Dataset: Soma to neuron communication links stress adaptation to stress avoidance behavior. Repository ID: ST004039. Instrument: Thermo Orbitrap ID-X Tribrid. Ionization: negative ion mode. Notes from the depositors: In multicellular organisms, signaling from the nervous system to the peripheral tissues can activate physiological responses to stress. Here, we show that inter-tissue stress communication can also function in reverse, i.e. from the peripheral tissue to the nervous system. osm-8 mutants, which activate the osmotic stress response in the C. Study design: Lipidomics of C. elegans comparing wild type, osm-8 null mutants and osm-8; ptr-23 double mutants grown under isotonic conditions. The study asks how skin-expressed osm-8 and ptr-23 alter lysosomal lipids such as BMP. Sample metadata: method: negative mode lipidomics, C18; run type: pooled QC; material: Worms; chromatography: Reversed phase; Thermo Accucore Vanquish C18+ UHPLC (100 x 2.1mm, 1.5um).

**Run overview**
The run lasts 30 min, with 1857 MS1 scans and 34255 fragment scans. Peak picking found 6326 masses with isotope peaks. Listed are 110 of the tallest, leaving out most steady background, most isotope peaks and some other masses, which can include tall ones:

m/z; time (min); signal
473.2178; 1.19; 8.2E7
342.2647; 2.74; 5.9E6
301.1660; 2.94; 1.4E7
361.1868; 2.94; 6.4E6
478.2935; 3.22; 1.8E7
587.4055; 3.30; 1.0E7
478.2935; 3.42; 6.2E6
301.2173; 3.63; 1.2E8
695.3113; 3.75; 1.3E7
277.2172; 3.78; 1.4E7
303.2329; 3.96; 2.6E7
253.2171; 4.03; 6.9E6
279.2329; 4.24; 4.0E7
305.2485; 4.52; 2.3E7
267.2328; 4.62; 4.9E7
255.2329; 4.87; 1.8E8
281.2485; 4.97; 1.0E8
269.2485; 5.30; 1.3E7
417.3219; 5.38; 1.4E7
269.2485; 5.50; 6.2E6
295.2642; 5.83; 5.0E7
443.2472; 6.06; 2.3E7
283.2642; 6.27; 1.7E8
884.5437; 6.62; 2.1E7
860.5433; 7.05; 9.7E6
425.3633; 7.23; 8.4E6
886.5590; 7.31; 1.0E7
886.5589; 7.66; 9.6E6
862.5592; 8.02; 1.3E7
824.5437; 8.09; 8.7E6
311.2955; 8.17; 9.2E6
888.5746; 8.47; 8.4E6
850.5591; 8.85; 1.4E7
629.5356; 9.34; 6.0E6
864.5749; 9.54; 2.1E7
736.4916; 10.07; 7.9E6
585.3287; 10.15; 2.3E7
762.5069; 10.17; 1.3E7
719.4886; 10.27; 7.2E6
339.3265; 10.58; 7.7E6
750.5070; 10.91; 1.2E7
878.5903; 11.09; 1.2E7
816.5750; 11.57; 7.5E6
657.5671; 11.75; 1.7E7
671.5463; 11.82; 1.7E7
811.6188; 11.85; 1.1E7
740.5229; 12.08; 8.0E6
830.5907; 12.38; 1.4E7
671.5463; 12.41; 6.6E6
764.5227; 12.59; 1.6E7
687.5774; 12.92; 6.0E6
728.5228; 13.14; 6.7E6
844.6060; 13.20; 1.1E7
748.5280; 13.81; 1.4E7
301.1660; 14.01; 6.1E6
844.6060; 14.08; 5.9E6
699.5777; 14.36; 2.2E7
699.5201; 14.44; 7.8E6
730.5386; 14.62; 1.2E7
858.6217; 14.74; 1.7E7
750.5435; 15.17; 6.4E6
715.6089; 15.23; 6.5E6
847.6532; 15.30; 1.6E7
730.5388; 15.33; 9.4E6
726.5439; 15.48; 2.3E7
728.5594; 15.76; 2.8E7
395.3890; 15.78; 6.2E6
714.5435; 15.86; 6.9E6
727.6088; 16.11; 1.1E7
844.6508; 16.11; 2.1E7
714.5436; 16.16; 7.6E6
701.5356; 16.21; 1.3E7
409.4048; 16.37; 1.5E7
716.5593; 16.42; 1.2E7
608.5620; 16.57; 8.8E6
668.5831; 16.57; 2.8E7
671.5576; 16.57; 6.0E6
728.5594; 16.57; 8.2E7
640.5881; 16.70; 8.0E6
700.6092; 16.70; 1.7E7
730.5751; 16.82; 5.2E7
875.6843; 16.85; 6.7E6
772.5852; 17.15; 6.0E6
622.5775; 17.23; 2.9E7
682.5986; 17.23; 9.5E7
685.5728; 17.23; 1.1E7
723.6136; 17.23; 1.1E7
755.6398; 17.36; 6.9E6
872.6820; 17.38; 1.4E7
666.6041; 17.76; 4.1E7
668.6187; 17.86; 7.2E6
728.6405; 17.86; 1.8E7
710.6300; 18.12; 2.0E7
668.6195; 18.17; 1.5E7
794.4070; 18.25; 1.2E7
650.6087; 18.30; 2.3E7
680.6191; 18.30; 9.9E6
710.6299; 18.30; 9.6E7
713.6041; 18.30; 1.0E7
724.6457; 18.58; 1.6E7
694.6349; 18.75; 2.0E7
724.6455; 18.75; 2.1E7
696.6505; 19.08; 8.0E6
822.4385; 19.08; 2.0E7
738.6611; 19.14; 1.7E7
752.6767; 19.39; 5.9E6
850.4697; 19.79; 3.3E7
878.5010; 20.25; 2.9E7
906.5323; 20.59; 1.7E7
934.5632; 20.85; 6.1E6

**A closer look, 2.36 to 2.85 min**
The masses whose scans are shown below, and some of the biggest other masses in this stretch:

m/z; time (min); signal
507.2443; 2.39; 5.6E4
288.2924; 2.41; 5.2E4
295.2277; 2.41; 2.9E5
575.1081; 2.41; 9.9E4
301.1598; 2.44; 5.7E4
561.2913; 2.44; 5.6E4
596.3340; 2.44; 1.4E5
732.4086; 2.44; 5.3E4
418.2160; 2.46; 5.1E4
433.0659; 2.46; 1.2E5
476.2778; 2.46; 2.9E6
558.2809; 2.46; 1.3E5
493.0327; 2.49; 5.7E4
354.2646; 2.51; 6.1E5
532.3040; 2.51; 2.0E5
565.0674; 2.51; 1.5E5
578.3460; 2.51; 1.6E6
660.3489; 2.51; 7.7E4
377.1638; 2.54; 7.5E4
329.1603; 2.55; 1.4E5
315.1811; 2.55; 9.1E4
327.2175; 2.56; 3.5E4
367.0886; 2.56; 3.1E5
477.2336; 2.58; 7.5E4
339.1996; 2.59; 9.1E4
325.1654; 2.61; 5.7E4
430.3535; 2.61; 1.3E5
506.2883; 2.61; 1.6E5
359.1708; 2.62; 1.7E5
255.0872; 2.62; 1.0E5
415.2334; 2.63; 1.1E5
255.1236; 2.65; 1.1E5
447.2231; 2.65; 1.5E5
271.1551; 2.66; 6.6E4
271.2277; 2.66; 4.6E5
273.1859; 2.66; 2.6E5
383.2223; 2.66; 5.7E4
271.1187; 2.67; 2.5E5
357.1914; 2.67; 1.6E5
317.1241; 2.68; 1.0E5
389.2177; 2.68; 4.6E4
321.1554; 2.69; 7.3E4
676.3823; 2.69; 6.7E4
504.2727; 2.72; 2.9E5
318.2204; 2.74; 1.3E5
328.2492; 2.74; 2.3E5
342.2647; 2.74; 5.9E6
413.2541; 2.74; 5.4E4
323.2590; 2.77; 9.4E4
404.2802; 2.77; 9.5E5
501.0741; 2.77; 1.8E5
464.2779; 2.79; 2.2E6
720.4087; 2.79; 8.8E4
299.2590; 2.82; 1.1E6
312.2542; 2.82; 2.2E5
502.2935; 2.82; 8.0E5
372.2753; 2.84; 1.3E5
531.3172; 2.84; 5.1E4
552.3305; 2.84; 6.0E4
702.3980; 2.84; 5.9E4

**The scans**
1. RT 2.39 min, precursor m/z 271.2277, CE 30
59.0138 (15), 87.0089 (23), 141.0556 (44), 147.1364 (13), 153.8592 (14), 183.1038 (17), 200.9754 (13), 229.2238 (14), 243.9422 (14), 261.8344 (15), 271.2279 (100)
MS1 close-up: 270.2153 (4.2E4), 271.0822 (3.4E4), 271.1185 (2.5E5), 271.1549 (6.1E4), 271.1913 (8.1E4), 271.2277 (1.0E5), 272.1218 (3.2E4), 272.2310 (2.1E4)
The ion is C16H31O3-. This scan alone may not settle the call. The spectrum may be mixed.

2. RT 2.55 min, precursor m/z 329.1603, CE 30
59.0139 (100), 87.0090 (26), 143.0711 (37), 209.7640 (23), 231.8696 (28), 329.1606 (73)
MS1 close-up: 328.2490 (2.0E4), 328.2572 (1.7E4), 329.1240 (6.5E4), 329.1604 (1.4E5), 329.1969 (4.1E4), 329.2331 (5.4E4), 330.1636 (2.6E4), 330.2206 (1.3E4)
Tentative composition C16H25O7-. The spectrum may be mixed.
Annotated peaks: 329.1606: C16H25O7- precursor; 143.0711: C7H11O3-; 87.0090: C3H3O3-; 59.0139: C2H3O2-

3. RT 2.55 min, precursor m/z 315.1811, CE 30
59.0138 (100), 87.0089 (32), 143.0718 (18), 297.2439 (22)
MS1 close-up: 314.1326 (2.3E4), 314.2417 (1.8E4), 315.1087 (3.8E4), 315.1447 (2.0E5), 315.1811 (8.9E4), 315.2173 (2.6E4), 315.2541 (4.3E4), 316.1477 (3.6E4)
Tentative composition C16H27O6-. The spectrum may be mixed.
Annotated peaks: 143.0718: C7H11O3-; 87.0089: C3H3O3-; 59.0138: C2H3O2-

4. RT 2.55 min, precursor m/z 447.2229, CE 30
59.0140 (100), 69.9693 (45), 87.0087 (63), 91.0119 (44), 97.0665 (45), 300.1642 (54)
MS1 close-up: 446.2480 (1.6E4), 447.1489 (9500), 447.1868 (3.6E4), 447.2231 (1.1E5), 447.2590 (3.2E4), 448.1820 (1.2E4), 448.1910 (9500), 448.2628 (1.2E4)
Tentative composition C21H35O10-.
Annotated peaks: 97.0665: C6H9O-; 87.0087: C3H3O3-; 59.0140: C2H3O2-

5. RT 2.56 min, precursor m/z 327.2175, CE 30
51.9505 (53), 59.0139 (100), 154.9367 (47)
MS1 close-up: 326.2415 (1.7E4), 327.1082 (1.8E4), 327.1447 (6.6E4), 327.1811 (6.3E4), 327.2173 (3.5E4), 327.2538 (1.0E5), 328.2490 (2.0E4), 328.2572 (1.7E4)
Tentative composition C18H31O5-. The spectrum may be mixed.

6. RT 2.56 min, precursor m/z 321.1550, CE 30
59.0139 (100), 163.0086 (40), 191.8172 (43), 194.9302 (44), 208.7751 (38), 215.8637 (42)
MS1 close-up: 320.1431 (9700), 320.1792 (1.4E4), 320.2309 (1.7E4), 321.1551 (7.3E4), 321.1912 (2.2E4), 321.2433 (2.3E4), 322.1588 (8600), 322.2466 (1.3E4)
Tentative composition C14H25O8-. Much of the strong signal is not assigned to this ion.

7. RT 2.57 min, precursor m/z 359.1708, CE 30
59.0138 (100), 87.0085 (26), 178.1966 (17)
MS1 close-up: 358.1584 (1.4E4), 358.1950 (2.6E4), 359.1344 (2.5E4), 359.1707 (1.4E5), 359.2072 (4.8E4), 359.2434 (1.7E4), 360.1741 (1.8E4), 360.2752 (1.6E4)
Tentative composition C17H27O8-.
Annotated peaks: 87.0085: C3H3O3-; 59.0138: C2H3O2-

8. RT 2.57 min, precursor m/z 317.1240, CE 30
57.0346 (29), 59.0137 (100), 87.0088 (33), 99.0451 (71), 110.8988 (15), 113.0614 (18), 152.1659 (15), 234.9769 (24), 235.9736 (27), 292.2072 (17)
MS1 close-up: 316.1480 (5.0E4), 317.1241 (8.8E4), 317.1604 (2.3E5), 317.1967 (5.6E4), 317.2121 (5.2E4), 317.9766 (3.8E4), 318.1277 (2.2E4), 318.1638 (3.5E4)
The ion is C14H21O8-. This scan alone may not settle the call. The spectrum may be mixed.
Annotated peaks: 113.0614: C6H9O2-; 99.0451: C5H7O2-; 87.0088: C3H3O3-; 59.0137: C2H3O2-; 57.0346: C3H5O-

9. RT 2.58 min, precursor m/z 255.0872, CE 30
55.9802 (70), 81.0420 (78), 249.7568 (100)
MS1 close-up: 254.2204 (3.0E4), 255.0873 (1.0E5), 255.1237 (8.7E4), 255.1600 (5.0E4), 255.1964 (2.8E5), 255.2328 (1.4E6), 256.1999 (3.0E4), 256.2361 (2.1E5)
Tentative composition C12H15O6-. This scan alone may not settle the call. The spectrum may be mixed.

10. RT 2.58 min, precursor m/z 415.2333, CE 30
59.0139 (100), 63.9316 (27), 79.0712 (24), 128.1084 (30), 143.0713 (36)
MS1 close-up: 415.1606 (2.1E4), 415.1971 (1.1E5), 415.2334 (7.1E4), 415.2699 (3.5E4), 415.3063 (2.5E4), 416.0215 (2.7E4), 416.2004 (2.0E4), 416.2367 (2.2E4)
Tentative composition C21H35O8-. The spectrum may be mixed.
Annotated peaks: 143.0713: C7H11O3-; 59.0139: C2H3O2-

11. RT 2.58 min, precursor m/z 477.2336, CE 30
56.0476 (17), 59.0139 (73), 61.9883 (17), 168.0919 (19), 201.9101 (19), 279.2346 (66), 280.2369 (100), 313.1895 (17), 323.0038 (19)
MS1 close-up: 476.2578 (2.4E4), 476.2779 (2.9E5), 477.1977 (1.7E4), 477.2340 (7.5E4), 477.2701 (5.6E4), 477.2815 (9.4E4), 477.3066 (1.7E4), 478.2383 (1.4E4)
Tentative composition C22H37O11-. This scan alone may not settle the call. Much of the strong signal is not assigned to this ion. The spectrum may be mixed.

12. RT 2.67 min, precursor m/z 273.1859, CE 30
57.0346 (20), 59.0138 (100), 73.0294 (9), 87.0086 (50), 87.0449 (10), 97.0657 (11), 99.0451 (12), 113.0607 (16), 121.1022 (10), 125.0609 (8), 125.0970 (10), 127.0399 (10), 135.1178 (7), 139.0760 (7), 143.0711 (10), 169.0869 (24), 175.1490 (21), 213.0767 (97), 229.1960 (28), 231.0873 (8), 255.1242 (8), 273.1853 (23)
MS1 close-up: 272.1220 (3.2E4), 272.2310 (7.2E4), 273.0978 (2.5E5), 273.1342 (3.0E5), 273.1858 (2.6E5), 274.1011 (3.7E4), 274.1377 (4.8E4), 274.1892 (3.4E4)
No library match. Formula: undetermined. The spectrum may be mixed.

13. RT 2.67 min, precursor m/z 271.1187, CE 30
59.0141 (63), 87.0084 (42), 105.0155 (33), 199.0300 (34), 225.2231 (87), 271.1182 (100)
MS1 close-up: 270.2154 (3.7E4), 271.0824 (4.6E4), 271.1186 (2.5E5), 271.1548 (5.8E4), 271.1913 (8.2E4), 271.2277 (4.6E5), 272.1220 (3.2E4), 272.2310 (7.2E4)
Tentative composition C13H19O6-. This scan alone may not settle the call. The spectrum may be mixed.

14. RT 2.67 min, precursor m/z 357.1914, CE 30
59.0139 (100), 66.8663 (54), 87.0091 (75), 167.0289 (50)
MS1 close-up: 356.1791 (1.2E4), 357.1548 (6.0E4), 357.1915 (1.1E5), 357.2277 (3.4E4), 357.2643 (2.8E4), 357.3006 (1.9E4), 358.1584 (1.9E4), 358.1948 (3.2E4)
The ion is C18H29O7-. The spectrum may be mixed.
Annotated peaks: 87.0091: C3H3O3-; 59.0139: C2H3O2-

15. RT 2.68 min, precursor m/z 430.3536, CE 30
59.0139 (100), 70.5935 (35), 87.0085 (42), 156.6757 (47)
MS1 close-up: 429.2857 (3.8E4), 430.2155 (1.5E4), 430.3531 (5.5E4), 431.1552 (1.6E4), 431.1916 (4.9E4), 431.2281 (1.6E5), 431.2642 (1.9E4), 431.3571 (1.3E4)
Tentative composition C24H48NO5-. This scan alone may not settle the call.
Annotated peaks: 87.0085: C3H3O3-; 59.0139: C2H3O2-

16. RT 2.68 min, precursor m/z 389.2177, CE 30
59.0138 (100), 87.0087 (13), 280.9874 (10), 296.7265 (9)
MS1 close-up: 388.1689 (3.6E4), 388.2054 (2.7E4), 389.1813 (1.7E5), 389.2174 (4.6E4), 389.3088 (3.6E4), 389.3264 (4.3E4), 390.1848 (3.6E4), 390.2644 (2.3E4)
Tentative composition C19H33O8-. The spectrum may be mixed.
Annotated peaks: 87.0087: C3H3O3-; 59.0138: C2H3O2-

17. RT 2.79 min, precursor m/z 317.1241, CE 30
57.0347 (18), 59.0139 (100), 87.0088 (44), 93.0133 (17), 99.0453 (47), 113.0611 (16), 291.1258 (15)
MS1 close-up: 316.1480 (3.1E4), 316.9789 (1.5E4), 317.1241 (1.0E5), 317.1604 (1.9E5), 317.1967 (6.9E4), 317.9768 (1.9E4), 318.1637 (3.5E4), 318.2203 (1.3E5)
Tentative composition C14H21O8-. The spectrum may be mixed.
Annotated peaks: 113.0611: C6H9O2-; 99.0453: C5H7O2-; 87.0088: C3H3O3-; 59.0139: C2H3O2-; 57.0347: C3H5O-

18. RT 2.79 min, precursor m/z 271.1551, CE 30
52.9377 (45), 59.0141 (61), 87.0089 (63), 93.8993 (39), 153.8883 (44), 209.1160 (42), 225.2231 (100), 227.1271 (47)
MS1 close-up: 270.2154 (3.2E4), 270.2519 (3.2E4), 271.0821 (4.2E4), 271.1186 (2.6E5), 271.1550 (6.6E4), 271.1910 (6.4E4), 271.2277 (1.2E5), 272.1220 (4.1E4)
Tentative composition C14H23O5-. This scan alone may not settle the call. The spectrum may be mixed.

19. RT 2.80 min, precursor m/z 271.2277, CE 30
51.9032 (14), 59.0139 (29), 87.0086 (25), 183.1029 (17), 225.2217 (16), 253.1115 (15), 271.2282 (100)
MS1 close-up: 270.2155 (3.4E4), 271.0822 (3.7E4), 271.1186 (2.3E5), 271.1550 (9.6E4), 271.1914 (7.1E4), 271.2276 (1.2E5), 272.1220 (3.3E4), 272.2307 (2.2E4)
Tentative composition C16H31O3-. The spectrum may be mixed.
Annotated peaks: 271.2282: C16H31O3- precursor; 225.2217: C15H29O- (loss of CH2O2); 87.0086: C3H3O3-; 59.0139: C2H3O2-

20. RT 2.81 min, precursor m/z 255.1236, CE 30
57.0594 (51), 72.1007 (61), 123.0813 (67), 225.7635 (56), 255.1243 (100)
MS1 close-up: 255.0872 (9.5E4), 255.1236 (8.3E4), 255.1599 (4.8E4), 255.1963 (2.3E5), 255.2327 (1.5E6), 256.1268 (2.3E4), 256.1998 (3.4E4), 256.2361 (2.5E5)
Tentative composition C13H19O5-. This scan alone may not settle the call. The spectrum may be mixed.

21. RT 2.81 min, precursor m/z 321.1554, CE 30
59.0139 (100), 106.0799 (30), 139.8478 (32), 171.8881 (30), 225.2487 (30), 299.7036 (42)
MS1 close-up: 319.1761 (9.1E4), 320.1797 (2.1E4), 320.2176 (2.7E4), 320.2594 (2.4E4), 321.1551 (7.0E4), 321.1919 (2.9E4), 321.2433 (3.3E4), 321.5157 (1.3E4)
Tentative composition C14H25O8-. This scan alone may not settle the call. The spectrum may be mixed.

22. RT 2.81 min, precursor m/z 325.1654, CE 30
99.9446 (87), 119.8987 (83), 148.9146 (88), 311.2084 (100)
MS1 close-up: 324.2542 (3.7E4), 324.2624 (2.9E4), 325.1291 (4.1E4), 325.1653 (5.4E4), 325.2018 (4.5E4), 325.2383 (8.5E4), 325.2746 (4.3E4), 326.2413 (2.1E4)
Tentative composition C17H25O6-. Another ion of the same compound would help confirm this. The spectrum may be mixed.

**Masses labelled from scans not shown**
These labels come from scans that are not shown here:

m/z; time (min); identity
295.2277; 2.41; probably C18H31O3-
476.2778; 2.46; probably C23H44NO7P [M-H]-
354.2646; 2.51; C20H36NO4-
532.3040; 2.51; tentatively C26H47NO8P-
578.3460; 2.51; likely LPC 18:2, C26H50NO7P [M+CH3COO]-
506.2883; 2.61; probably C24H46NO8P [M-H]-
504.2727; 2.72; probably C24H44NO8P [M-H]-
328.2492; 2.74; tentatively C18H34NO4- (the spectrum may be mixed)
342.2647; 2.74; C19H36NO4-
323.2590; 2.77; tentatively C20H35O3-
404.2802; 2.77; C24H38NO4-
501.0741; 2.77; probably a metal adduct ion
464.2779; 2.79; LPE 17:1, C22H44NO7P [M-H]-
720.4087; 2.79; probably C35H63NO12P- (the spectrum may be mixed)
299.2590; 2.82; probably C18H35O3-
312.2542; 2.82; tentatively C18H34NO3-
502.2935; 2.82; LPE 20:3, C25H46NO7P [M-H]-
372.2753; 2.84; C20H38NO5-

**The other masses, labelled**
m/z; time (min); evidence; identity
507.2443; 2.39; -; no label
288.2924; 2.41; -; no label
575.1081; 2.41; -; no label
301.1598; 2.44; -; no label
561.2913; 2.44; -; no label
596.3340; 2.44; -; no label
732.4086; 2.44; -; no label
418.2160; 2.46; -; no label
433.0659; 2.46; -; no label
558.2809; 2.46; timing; probably [M-H+CH3COONa]- of the molecule that gives 476.2778 (C23H44NO7P)
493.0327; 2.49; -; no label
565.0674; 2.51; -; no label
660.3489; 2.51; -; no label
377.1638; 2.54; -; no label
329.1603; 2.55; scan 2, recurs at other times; tentatively C16H25O7- (the spectrum may be mixed) (perhaps background, or a peak's tail)
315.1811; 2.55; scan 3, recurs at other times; tentatively C16H27O6- (the spectrum may be mixed) (perhaps background, or a peak's tail)
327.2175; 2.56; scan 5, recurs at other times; tentatively C18H31O5- (the spectrum may be mixed) (perhaps background, or a peak's tail)
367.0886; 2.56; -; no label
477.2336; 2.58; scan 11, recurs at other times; tentatively C22H37O11- (the spectrum may be mixed) (perhaps background, or a peak's tail)
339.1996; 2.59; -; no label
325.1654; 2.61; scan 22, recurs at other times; tentatively C17H25O6- (the spectrum may be mixed) (perhaps background, or a peak's tail)
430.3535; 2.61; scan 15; tentatively C24H48NO5-
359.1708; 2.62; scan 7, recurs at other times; tentatively C17H27O8- (perhaps background, or a peak's tail)
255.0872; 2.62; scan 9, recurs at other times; tentatively C12H15O6- (the spectrum may be mixed) (perhaps background, or a peak's tail)
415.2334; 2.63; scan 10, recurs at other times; tentatively C21H35O8- (the spectrum may be mixed) (perhaps background, or a peak's tail)
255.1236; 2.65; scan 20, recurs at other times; tentatively C13H19O5- (the spectrum may be mixed) (perhaps background, or a peak's tail)
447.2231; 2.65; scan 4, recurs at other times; tentatively C21H35O10- (perhaps background, or a peak's tail)
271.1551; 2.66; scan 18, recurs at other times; tentatively C14H23O5- (the spectrum may be mixed) (perhaps background, or a peak's tail)
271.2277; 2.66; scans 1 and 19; probably C16H31O3- (the spectrum may be mixed)
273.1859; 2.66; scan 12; no label
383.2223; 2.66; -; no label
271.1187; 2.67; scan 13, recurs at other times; tentatively C13H19O6- (the spectrum may be mixed) (perhaps background, or a peak's tail)
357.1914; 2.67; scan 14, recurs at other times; C18H29O7- (the spectrum may be mixed) (perhaps background, or a peak's tail)
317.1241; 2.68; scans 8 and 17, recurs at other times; probably C14H21O8- (the spectrum may be mixed) (perhaps background, or a peak's tail)
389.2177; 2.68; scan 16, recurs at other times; tentatively C19H33O8- (the spectrum may be mixed) (perhaps background, or a peak's tail)
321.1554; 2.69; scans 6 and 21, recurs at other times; tentatively C14H25O8- (the spectrum may be mixed) (perhaps background, or a peak's tail)
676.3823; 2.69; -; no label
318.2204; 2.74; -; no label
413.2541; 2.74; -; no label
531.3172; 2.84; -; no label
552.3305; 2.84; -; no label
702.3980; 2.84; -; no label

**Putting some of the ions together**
- At 2.46 min, 2 masses probably come from one molecule, C23H44NO7P: 476.2778 [M-H]- and 558.2809 [M-H+CH3COONa]-.